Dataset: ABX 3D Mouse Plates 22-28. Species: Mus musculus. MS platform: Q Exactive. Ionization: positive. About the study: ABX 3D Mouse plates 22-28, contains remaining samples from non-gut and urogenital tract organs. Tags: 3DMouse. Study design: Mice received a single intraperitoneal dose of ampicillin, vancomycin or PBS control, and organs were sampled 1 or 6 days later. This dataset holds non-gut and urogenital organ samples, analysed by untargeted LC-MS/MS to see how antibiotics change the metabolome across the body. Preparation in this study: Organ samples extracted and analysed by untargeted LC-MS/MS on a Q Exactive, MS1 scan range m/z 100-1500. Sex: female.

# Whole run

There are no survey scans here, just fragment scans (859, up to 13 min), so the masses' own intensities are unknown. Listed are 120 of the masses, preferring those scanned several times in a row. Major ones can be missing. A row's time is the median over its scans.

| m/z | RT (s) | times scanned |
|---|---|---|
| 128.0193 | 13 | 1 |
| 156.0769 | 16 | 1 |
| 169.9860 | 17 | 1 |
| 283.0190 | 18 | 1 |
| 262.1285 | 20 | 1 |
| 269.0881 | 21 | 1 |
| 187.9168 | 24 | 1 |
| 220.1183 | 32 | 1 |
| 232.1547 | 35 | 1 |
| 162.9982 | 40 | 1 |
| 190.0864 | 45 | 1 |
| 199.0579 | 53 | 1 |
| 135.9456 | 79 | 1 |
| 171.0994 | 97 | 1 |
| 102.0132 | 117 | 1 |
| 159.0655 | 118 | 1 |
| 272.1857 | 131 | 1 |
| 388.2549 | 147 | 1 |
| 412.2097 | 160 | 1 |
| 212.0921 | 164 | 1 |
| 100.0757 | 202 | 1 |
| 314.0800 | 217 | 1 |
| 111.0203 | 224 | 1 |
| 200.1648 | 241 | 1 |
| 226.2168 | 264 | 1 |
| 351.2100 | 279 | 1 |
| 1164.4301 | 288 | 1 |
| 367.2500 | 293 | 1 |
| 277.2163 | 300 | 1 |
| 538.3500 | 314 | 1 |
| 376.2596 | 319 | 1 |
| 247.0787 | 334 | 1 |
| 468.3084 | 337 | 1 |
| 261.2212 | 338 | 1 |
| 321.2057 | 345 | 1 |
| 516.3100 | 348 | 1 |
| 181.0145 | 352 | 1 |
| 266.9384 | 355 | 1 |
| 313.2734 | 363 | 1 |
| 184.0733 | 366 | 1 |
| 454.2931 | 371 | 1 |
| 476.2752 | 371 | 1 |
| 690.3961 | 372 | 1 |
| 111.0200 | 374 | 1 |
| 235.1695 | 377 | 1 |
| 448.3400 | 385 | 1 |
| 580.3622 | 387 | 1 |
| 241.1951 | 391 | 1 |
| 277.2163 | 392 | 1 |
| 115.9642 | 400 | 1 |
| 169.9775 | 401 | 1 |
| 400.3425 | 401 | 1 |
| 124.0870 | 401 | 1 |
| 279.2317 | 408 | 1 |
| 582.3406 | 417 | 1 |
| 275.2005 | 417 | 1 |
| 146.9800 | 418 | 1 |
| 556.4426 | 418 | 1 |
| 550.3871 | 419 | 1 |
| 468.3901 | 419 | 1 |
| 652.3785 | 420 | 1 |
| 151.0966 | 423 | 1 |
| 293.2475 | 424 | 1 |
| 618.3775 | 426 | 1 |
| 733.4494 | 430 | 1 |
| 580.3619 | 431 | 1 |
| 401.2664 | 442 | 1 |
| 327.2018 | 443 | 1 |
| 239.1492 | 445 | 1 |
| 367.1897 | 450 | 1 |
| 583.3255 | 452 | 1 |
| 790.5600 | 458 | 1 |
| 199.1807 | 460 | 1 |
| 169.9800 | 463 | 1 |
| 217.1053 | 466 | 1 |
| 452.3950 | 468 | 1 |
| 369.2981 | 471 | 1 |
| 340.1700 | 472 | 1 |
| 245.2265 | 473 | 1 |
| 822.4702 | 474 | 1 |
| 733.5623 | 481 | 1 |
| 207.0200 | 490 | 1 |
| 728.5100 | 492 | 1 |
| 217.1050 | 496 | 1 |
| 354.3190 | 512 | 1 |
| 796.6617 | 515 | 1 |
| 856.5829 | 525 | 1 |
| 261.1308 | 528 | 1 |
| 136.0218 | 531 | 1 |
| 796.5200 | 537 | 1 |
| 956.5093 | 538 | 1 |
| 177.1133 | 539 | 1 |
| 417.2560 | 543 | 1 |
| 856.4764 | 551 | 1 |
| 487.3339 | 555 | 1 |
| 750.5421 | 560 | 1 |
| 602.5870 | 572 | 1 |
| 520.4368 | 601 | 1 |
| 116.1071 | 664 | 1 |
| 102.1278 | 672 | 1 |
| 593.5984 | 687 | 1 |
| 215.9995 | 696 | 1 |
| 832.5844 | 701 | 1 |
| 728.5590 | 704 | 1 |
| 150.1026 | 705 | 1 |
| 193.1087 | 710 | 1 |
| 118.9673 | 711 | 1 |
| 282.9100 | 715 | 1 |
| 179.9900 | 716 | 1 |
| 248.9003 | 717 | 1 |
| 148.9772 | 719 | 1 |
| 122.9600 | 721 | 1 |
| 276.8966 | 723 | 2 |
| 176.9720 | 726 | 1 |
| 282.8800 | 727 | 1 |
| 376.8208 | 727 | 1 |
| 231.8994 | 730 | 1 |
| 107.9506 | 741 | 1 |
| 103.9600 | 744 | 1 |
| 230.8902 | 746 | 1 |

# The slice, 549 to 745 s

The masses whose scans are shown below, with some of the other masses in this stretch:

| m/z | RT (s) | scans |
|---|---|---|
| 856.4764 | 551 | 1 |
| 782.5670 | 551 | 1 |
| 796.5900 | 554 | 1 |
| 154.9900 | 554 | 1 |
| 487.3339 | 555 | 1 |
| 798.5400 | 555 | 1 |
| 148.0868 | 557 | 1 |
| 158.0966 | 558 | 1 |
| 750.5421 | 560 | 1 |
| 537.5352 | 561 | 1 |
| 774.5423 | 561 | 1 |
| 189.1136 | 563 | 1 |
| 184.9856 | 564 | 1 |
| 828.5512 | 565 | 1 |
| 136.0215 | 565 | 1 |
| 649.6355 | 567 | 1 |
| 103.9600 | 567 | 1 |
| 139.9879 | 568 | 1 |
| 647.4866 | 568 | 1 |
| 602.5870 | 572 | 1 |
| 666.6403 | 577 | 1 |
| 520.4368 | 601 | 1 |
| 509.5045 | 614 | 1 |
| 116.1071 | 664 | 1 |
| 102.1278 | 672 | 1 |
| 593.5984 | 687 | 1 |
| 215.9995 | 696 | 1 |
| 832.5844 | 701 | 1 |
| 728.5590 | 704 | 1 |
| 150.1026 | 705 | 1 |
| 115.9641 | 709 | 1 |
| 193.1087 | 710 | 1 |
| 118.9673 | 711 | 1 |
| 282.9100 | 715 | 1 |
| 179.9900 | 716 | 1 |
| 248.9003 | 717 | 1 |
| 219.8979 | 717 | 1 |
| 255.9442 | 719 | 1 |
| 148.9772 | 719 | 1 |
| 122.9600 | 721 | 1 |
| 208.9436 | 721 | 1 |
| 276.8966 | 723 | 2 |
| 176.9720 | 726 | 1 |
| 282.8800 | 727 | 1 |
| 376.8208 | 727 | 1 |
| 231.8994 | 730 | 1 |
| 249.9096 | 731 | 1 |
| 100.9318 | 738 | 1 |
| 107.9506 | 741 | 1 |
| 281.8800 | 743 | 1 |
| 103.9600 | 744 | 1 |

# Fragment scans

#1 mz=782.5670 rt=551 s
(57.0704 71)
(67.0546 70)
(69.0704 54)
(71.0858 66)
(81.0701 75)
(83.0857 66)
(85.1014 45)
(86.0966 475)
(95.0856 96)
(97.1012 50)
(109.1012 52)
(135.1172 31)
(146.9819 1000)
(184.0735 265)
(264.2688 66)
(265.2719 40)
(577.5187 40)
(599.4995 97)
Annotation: Lipid PC 34:1 (C42H82NO8P, [M+Na]+); chains and positions are not fixed.
Peak assignments:
  m/z 57.0704 C4H9+
  m/z 67.0546 C5H7+
  m/z 69.0704 C5H9+
  m/z 71.0858 C5H11+
  m/z 81.0701 C6H9+
  m/z 83.0857 C6H11+
  m/z 85.1014 C6H13+
  m/z 86.0966 C5H12N+
  m/z 95.0856 C7H11+
  m/z 97.1012 C7H13+
  m/z 109.1012 C8H13+
  m/z 146.9819 C2H5NaO4P+
  m/z 264.2688 C18H34N+

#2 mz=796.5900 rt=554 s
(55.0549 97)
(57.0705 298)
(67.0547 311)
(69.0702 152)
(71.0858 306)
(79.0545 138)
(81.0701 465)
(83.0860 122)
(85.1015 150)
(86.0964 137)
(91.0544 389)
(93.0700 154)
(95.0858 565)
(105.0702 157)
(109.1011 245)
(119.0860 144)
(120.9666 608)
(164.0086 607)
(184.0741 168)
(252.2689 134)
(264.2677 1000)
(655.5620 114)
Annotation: Low-mass fragments fit 119.0860 C9H11+, 109.1011 C8H13+, 105.0702 C8H9+, 95.0858 C7H11+, 93.0700 C7H9+, 91.0544 C7H7+, 86.0964 C5H12N+, 85.1015 C6H13+, 83.0860 C6H11+, 81.0701 C6H9+, 79.0545 C6H7+, 71.0858 C5H11+, 69.0702 C5H9+, 67.0547 C5H7+, 57.0705 C4H9+, 55.0549 C4H7+.

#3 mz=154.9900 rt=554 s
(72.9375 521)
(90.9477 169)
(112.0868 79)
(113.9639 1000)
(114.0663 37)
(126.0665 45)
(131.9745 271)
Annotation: Likely inorganic or metal-containing ion.

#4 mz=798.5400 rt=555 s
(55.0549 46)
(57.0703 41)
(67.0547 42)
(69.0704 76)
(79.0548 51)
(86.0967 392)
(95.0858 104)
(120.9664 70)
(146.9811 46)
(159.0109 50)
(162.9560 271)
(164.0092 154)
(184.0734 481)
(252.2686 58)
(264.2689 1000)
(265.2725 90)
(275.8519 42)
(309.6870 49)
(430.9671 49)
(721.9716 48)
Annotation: Elutes with scan 1, and the two masses fit one molecule, C42H82NO8P, as [M+Na]+ there and [M+K]+ here. Without that clue: A weak lead: PE O-40:7, C45H78NO7P, [M+Na]+. A better scan would help confirm this.
Peak assignments:
  m/z 55.0549 C4H7+
  m/z 57.0703 C4H9+
  m/z 67.0547 C5H7+
  m/z 69.0704 C5H9+
  m/z 79.0548 C6H7+
  m/z 86.0967 C5H12N+
  m/z 95.0858 C7H11+
  m/z 146.9811 C2H5NaO4P+
  m/z 164.0092 C2H8NNaO4P+
  m/z 252.2686 C17H34N+
  m/z 264.2689 C18H34N+

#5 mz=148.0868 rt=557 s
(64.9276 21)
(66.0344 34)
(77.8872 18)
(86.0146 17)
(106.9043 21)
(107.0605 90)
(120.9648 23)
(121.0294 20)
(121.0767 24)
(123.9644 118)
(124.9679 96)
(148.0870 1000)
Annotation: Ion formula probably C8H10N3+.

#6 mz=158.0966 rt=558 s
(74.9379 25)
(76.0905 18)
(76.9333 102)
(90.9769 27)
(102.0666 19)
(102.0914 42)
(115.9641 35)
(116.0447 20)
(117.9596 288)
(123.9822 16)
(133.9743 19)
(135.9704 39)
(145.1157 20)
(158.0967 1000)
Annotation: Likely inorganic or metal-containing ion.

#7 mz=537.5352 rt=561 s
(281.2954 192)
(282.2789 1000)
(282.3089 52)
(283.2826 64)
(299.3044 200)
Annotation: Tentatively N-[2-(hexadecanoylamino)ethyl]hexadecanamide, CCCCCCCCCCCCCCCC(=O)NCCNC(=O)CCCCCCCCCCCCCCC or a related isomer (C34H68N2O2, [M+H]+).
Peak assignments:
  m/z 281.2954 C18H37N2+
  m/z 282.2789 C18H36NO+

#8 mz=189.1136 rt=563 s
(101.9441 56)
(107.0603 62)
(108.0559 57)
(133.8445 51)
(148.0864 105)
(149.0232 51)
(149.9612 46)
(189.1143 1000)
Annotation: Ion formula probably C10H13N4+.
Peak assignments:
  m/z 107.0603 C6H7N2+ (loss of C4H6N2)
  m/z 108.0559 C5H6N3+ (loss of C5H7N)
  m/z 148.0864 C8H10N3+ (loss of C2H3N)
  m/z 189.1143 C10H13N4+ precursor

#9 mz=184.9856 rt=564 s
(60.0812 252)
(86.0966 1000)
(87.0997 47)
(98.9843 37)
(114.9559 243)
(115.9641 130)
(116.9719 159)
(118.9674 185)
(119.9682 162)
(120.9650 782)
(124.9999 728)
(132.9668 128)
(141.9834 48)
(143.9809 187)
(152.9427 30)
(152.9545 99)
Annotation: Likely inorganic or metal-containing ion.

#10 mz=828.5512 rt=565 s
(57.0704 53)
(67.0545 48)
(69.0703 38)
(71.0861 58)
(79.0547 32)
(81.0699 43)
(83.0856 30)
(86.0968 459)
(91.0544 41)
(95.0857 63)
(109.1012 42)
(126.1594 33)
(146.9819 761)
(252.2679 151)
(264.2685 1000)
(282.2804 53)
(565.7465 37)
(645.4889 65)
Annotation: Ion formula probably C46H80NNaO8P+.
Peak assignments:
  m/z 57.0704 C4H9+
  m/z 67.0545 C5H7+
  m/z 71.0861 C5H11+
  m/z 81.0699 C6H9+
  m/z 86.0968 C5H12N+
  m/z 91.0544 C7H7+
  m/z 95.0857 C7H11+
  m/z 109.1012 C8H13+
  m/z 146.9819 C2H5NaO4P+
  m/z 264.2685 C18H34N+
  m/z 282.2804 C18H36NO+

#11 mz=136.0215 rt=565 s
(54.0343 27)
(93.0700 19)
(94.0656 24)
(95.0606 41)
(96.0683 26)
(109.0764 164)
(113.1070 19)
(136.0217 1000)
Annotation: Ion formula probably C7H6NS+.

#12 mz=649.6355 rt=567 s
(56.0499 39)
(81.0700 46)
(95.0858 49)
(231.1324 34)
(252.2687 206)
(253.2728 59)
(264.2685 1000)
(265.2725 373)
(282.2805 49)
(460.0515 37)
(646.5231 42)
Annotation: Likely the lipid Cer 42:2;O2 (C42H81NO3, [M+H]+). What was isolated is the M+1 isotope of that ion.

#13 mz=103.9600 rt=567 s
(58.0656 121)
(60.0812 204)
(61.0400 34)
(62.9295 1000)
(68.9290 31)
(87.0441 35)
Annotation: Likely inorganic or metal-containing ion.

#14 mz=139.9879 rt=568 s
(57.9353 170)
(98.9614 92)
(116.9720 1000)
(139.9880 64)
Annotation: Likely inorganic or metal-containing ion.

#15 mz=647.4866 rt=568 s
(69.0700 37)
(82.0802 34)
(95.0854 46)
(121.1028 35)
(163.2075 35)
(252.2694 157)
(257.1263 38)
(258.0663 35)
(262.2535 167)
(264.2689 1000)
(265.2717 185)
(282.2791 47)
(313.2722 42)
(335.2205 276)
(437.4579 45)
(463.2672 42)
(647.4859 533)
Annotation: Ion formula probably C37H68NaO7+. A better scan would help confirm this. Some main peaks are unassigned, so the spectrum may be mixed.

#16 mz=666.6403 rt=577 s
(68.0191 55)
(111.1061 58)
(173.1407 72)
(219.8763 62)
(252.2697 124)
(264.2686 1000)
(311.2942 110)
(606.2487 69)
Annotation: Likely formula C42H83NO4 ([M+H]+, ion C42H84NO4+).
Peak assignments:
  m/z 252.2697 C17H34N+
  m/z 264.2686 C18H34N+
  m/z 311.2942 C20H39O2+

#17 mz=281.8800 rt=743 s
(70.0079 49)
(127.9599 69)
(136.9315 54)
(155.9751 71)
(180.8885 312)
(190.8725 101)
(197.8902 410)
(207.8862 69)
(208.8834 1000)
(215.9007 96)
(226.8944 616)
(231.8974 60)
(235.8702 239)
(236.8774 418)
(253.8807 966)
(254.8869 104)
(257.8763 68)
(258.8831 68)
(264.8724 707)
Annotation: Likely inorganic or metal-containing ion.

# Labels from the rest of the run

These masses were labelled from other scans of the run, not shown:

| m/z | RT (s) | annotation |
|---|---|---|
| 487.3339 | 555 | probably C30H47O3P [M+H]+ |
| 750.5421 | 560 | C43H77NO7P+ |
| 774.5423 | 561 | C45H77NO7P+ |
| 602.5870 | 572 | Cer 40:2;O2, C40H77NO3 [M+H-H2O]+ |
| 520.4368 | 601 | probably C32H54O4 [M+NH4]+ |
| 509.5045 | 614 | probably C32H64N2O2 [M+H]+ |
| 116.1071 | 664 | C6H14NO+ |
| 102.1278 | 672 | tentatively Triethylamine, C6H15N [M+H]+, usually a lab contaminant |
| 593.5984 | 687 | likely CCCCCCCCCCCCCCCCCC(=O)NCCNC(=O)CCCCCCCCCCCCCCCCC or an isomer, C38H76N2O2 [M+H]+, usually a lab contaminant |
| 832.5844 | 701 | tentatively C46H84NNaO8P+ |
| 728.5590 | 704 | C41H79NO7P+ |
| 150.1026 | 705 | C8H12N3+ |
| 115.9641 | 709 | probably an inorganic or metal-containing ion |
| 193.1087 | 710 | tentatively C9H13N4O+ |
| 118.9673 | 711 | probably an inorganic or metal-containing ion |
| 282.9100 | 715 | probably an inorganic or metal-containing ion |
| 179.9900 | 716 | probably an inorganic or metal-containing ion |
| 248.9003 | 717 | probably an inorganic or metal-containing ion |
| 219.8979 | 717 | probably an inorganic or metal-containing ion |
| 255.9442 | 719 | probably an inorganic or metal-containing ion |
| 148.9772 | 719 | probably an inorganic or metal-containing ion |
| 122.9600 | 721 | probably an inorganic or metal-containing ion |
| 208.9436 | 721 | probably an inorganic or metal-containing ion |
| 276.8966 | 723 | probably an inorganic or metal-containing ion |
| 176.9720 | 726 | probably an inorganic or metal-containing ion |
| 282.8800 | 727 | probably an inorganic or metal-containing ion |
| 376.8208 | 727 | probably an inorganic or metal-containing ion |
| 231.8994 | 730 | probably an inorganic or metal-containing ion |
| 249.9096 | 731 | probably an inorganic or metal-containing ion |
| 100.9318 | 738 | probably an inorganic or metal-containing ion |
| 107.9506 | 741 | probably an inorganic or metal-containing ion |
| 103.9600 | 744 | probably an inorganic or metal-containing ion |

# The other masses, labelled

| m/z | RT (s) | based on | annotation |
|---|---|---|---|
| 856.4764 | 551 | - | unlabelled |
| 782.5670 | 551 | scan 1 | PC 34:1, C42H82NO8P [M+Na]+ |
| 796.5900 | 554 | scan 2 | unlabelled |
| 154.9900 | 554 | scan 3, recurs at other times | probably an inorganic or metal-containing ion (perhaps background, or a peak's tail) |
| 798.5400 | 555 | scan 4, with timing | tentatively PE O-40:7, C45H78NO7P [M+Na]+, though it may just be [M+K]+ of the molecule that gives 782.5670 (PC 34:1) |
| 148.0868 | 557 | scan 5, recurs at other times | tentatively C8H10N3+ (perhaps background, or a peak's tail) |
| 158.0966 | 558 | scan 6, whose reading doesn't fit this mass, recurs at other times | unlabelled (perhaps background, or a peak's tail) |
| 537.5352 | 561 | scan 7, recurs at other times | tentatively N-[2-(hexadecanoylamino)ethyl]hexadecanamide or an isomer, C34H68N2O2 [M+H]+, usually a lab contaminant (perhaps background, or a peak's tail) |
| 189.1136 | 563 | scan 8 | tentatively C10H13N4+ |
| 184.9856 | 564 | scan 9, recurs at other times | probably an inorganic or metal-containing ion (perhaps background, or a peak's tail) |
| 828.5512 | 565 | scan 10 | tentatively C46H80NNaO8P+ |
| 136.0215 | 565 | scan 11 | tentatively C7H6NS+ |
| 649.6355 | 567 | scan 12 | perhaps an isotope peak of C42H82NO3+ |
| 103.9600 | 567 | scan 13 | probably an inorganic or metal-containing ion |
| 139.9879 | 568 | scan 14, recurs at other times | probably an inorganic or metal-containing ion (perhaps background, or a peak's tail) |
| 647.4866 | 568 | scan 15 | tentatively C37H68NaO7+ (the spectrum may be mixed) |
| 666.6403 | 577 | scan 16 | probably C42H83NO4 [M+H]+ |
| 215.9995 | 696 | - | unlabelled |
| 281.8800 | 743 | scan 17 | probably an inorganic or metal-containing ion |